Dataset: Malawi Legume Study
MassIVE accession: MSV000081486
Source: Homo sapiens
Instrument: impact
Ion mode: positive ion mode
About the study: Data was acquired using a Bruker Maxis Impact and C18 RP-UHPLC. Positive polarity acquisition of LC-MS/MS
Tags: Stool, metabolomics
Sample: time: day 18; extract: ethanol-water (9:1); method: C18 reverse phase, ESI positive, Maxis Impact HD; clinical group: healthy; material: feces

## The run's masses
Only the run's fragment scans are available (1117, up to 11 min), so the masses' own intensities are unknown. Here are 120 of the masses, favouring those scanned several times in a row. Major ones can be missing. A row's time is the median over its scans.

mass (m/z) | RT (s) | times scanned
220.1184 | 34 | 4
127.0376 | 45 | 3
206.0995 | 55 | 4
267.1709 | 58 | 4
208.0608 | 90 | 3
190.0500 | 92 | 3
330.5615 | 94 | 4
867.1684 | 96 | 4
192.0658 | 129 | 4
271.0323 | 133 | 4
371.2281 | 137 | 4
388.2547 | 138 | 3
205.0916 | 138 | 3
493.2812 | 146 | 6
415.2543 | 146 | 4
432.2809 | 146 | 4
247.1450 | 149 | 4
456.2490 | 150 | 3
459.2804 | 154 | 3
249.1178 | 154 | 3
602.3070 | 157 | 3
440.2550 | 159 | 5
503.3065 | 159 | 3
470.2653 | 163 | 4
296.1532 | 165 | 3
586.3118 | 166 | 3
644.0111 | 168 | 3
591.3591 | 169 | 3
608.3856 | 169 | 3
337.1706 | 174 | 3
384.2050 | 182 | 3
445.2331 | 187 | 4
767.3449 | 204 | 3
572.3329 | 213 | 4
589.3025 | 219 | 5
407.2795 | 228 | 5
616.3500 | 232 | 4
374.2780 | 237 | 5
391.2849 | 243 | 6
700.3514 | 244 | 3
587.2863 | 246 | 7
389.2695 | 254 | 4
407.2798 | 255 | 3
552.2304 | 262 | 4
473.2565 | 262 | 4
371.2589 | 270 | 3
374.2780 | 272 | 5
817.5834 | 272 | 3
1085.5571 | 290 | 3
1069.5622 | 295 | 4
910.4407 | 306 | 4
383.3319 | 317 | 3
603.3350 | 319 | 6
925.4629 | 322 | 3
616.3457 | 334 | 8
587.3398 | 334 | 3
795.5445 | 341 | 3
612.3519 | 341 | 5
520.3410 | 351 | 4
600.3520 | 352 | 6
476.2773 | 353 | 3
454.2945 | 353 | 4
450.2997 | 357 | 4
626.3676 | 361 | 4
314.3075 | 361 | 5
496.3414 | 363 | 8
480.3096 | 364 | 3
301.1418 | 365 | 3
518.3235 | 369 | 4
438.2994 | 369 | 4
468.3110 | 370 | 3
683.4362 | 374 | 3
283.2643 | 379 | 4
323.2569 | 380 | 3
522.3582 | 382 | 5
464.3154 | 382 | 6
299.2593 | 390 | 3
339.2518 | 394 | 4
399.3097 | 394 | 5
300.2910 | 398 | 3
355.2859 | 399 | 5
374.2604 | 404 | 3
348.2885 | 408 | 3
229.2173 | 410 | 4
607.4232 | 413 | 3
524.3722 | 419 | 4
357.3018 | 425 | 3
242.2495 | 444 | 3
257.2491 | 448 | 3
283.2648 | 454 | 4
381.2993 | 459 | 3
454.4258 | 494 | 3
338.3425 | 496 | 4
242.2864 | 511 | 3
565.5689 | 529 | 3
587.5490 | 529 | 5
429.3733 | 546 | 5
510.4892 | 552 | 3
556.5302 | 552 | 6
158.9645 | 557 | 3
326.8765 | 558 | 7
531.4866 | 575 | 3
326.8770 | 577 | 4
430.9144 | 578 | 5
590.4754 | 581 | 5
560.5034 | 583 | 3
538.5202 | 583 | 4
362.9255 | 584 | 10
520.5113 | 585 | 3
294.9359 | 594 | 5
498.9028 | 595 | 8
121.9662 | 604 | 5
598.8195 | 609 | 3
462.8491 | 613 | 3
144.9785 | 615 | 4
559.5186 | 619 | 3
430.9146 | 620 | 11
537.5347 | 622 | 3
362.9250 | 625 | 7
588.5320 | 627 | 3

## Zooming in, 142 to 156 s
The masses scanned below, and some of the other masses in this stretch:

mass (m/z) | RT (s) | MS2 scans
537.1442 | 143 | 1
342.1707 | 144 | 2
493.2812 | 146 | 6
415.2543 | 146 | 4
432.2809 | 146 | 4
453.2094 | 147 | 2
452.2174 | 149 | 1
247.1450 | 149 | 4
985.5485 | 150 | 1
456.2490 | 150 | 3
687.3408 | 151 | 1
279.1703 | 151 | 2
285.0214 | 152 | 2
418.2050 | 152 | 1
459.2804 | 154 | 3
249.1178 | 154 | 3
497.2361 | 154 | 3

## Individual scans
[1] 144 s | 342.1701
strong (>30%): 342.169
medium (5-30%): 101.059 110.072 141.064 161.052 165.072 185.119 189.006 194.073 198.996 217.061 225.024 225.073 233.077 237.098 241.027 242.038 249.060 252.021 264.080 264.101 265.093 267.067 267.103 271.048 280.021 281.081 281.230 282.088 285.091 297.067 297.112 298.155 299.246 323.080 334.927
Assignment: Ion formula C20H24NO4+; adduct and structure open.

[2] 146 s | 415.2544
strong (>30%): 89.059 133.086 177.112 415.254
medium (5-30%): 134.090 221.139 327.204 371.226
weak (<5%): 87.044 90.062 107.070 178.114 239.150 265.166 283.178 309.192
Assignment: [M+H]+, C18H38O10, O(CCOCCOCCO)CCOCCOCCOCCOCCOCCO, Nonaethylene glycol [level 2].
Assigned peaks: 415.254 C18H39O10+ precursor | 371.226 C16H35O9+ (loss of C2H4O) | 309.192 C14H29O7+ (loss of C4H10O3) | 265.166 C12H25O6+ (loss of C6H14O4) | 239.150 C10H23O6+ (loss of C8H16O4) | 221.139 C10H21O5+ (loss of C8H18O5) | 177.112 C8H17O4+ | 133.086 C6H13O3+ | 107.070 C4H11O3+ | 89.059 C4H9O2+ | 87.044 C4H7O2+

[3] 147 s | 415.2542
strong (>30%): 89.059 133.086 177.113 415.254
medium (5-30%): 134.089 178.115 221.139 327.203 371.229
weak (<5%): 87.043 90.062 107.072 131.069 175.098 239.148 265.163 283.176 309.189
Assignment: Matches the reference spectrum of Nonaethylene glycol. Formula C18H38O10, ion [M+H]+, structure OCCOCCOCCOCCOCCOCCOCCOCCOCCO.
Assigned peaks: 415.254 C18H39O10+ precursor | 371.229 C16H35O9+ (loss of C2H4O) | 327.203 C14H31O8+ (loss of C4H8O2) | 309.189 C14H29O7+ (loss of C4H10O3) | 283.176 C12H27O7+ (loss of C6H12O3) | 265.163 C12H25O6+ (loss of C6H14O4) | 239.148 C10H23O6+ (loss of C8H16O4) | 221.139 C10H21O5+ (loss of C8H18O5) | 177.113 C8H17O4+ | 175.098 C8H15O4+ | 133.086 C6H13O3+ | 131.069 C6H11O3+ | 89.059 C4H9O2+ | 87.043 C4H7O2+

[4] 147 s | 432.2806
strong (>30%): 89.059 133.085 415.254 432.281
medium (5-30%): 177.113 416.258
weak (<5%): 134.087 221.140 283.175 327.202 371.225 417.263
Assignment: Elutes with scan 2, and together they fit one molecule, C18H38O10, as [M+H]+ there and [M+NH4]+ here. [M+NH4]+ of C18H38O10, probably Nonaethylene glycol, OCCOCCOCCOCCOCCOCCOCCOCCOCCO. (p = 0.87).
Possible structures for C18H38O10 [M+NH4]+ (probability): 0.87 Nonaethylene glycol, OCCOCCOCCOCCOCCOCCOCCOCCOCCO | 0.13 not listed
Assigned peaks: 432.281 C18H42NO10+ precursor | 415.254 C18H39O10+ (loss of NH3) | 177.113 C8H17O4+ | 133.085 C6H13O3+ | 89.059 C4H9O2+

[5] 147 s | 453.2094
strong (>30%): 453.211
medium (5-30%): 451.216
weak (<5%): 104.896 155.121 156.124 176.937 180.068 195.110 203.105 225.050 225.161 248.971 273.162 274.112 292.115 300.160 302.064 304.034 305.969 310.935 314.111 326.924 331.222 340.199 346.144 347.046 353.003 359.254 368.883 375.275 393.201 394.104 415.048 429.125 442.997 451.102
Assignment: Elutes with scan 2, and together they fit one molecule, C18H38O10, as [M+H]+ there and [M+K]+ here. The ion is then C18H38KO10+.

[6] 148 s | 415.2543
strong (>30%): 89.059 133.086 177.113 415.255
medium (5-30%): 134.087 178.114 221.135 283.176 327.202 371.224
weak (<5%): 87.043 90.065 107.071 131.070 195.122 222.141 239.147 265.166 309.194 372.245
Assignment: Neutral formula C18H38O10 ([M+H]+); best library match Nonaethylene glycol, SMILES OCCOCCOCCOCCOCCOCCOCCOCCOCCO.
Assigned peaks: 415.255 C18H39O10+ precursor | 327.202 C14H31O8+ (loss of C4H8O2) | 283.176 C12H27O7+ (loss of C6H12O3) | 265.166 C12H25O6+ (loss of C6H14O4) | 239.147 C10H23O6+ (loss of C8H16O4) | 195.122 C8H19O5+ | 177.113 C8H17O4+ | 133.086 C6H13O3+ | 131.070 C6H11O3+ | 107.071 C4H11O3+ | 89.059 C4H9O2+ | 87.043 C4H7O2+

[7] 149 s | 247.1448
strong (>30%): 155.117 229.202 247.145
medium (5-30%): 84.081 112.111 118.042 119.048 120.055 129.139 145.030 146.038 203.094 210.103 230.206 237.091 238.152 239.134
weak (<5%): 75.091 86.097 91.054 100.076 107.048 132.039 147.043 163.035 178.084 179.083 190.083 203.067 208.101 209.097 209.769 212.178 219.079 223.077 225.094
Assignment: Best ion formula, uncertain: C14H19N2O2+. This scan alone may not settle the call.

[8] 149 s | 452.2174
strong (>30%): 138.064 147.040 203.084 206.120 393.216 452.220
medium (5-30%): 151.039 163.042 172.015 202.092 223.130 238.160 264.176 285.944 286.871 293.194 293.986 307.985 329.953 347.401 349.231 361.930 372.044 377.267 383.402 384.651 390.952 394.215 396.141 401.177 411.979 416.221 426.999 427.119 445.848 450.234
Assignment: Best ion formula, uncertain: C25H30N3O5+. This ion alone may not settle the call.

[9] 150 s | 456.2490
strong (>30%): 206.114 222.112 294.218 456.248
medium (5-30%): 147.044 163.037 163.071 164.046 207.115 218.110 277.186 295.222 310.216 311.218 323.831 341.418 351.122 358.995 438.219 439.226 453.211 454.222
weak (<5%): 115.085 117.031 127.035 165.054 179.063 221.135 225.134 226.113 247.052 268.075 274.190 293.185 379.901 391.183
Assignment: Ion C25H34N3O5+, likely [M+H]+ of C25H33N3O5; structure open. (p = 0.92).
Assigned peaks: 456.248 C25H34N3O5+ precursor | 439.226 C25H31N2O5+ (loss of NH3) | 310.216 C21H28NO+ (loss of C4H6N2O4) | 294.218 C16H28N3O2+ (loss of C9H6O3) | 293.185 C16H25N2O3+ (loss of C9H9NO2) | 274.190 C16H24N3O+ (loss of C9H10O4) | 222.112 C12H16NO3+ | 206.114 C7H16N3O4+ | 165.054 C9H9O3+ | 164.046 C7H6N3O2+ | 163.071 C5H11N2O4+ | 147.044 C9H7O2+

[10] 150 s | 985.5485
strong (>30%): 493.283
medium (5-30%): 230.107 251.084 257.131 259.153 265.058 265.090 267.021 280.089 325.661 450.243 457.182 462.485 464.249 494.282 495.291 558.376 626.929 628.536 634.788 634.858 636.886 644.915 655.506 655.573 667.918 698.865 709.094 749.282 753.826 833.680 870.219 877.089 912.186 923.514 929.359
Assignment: Best ion formula, uncertain: C56H73N8O8+. This ion alone may not settle the call. (p = 0.72)

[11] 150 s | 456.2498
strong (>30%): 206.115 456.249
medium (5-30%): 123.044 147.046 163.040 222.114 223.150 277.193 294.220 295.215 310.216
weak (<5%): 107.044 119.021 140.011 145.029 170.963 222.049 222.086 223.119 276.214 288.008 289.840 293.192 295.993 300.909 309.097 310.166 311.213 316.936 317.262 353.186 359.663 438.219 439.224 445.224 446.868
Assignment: Ion C25H34N3O5+, likely [M+H]+ of C25H33N3O5; structure open. (p = 0.93).
Assigned peaks: 456.249 C25H34N3O5+ precursor | 439.224 C25H31N2O5+ (loss of NH3) | 353.186 C21H25N2O3+ (loss of C4H9NO2) | 311.213 C20H27N2O+ (loss of C5H7NO4) | 310.216 C21H28NO+ (loss of C4H6N2O4) | 310.166 C16H24NO5+ (loss of C9H10N2) | 295.215 C20H27N2+ (loss of C5H7NO5) | 293.192 C21H25O+ (loss of C4H9N3O4) | 277.193 C16H25N2O2+ (loss of C9H9NO3) | 222.114 C12H16NO3+ | 222.086 C10H12N3O3+ | 163.040 C9H7O3+ | 145.029 C9H5O2+ | 123.044 C7H7O2+

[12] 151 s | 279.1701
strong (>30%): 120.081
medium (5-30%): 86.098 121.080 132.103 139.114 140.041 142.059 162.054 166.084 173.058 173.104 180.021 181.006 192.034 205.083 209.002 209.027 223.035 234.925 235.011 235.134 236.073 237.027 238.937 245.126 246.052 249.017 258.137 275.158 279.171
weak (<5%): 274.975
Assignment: Ion C15H23N2O3+, likely [M+H]+ of C15H22N2O3; structure open. (p = 0.81).
Assigned peaks: 279.171 C15H23N2O3+ precursor | 235.134 C14H19O3+ (loss of CH4N2) | 132.103 C6H14NO2+ (loss of C9H9NO) | 120.081 C8H10N+ (loss of C7H13NO3) | 86.098 C5H12N+ (loss of C10H11NO3)

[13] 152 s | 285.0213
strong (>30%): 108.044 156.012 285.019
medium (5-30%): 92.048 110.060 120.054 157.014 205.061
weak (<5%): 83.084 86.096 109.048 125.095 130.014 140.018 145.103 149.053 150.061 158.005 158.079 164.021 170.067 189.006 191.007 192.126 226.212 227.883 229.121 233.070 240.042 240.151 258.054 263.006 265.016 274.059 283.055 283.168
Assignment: Tentatively Sulfachloropyridazine, Nc1ccc(S(=O)(=O)Nc2ccc(Cl)nn2)cc1 (C10H9ClN4O2S, [M+H]+). This scan alone may not settle the call. (p = 0.54).
Possible structures for C10H9ClN4O2S [M+H]+ (probability): 0.54 Sulfachloropyridazine, Nc1ccc(S(=O)(=O)Nc2ccc(Cl)nn2)cc1 | 0.33 Sulfaclozine, Nc1ccc(S(=O)(=O)Nc2cncc(Cl)n2)cc1 | 0.03 sulfachlorpyrazine, Nc1ccc(S(=O)(=O)Nc2cnc(Cl)cn2)cc1 | 0.10 not listed
Assigned peaks: 285.019 C10H10ClN4O2S+ precursor | 164.021 C4H7ClN3O2+ (loss of C6H3NS) | 156.012 C6H6NO2S+ (loss of C4H4ClN3) | 110.060 C6H8NO+ (loss of C4H2ClN3OS) | 108.044 C6H6NO+ (loss of C4H4ClN3OS)

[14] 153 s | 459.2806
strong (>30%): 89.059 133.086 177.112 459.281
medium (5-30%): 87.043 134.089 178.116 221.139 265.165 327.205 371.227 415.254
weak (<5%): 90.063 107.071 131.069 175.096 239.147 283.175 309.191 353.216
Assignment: [M+H]+, C20H42O11, OCCOCCOCCOCCOCCOCCOCCOCCOCCOCCO, decaethylene glycol [level 2].
Assigned peaks: 459.281 C20H43O11+ precursor | 415.254 C18H39O10+ (loss of C2H4O) | 371.227 C16H35O9+ (loss of C4H8O2) | 353.216 C16H33O8+ (loss of C4H10O3) | 309.191 C14H29O7+ (loss of C6H14O4) | 283.175 C12H27O7+ (loss of C8H16O4) | 265.165 C12H25O6+ (loss of C8H18O5) | 221.139 C10H21O5+ | 177.112 C8H17O4+ | 175.096 C8H15O4+ | 133.086 C6H13O3+ | 131.069 C6H11O3+ | 107.071 C4H11O3+ | 89.059 C4H9O2+ | 87.043 C4H7O2+

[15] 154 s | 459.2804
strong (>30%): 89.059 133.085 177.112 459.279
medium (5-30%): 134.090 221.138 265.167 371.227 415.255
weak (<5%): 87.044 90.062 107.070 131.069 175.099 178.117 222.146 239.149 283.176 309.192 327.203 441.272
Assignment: [M+H]+ of decaethylene glycol (C20H42O11); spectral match. OCCOCCOCCOCCOCCOCCOCCOCCOCCOCCO.
Assigned peaks: 459.279 C20H43O11+ precursor | 441.272 C20H41O10+ (loss of H2O) | 415.255 C18H39O10+ (loss of C2H4O) | 371.227 C16H35O9+ (loss of C4H8O2) | 327.203 C14H31O8+ (loss of C6H12O3) | 309.192 C14H29O7+ (loss of C6H14O4) | 283.176 C12H27O7+ (loss of C8H16O4) | 239.149 C10H23O6+ | 221.138 C10H21O5+ | 177.112 C8H17O4+ | 133.085 C6H13O3+ | 107.070 C4H11O3+ | 89.059 C4H9O2+ | 87.044 C4H7O2+

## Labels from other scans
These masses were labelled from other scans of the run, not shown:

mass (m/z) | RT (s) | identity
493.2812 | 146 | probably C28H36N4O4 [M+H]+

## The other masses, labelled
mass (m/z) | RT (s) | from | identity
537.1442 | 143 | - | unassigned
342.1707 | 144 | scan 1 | probably C20H24NO4+
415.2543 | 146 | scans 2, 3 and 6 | putatively Nonaethylene glycol, C18H38O10 [M+H]+, usually a lab contaminant
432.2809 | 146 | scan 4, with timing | probably [M+NH4]+ of the molecule that gives 415.2543 (putatively Nonaethylene glycol), usually a lab contaminant
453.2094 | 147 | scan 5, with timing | probably [M+K]+ of the molecule that gives 415.2543 (putatively Nonaethylene glycol), usually a lab contaminant
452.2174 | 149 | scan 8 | tentatively C25H30N3O5+
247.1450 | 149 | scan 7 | tentatively C14H19N2O2+
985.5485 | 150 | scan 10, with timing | probably [2M+H]+ of the molecule that gives 493.2812 (C28H36N4O4)
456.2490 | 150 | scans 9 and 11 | probably C25H33N3O5 [M+H]+
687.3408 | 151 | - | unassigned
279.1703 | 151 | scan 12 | probably C15H22N2O3 [M+H]+
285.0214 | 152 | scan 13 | tentatively Sulfachloropyridazine, C10H9ClN4O2S [M+H]+, often an added standard
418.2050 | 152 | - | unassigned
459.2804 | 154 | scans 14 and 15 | putatively decaethylene glycol, C20H42O11 [M+H]+, usually a lab contaminant
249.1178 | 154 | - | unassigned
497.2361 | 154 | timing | probably [M+K]+ of the molecule that gives 459.2804 (putatively decaethylene glycol), usually a lab contaminant

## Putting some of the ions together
- At 146 s, 2 masses probably come from one molecule, C28H36N4O4: 493.2812 [M+H]+ and 985.5485 [2M+H]+.
- At 146 s, 3 masses probably come from one molecule, putatively Nonaethylene glycol (C18H38O10), usually a lab contaminant: 415.2543 [M+H]+, 432.2809 [M+NH4]+ and 453.2094 [M+K]+.
- At 154 s, 2 masses probably come from one molecule, putatively decaethylene glycol (C20H42O11), usually a lab contaminant: 459.2804 [M+H]+ and 497.2361 [M+K]+.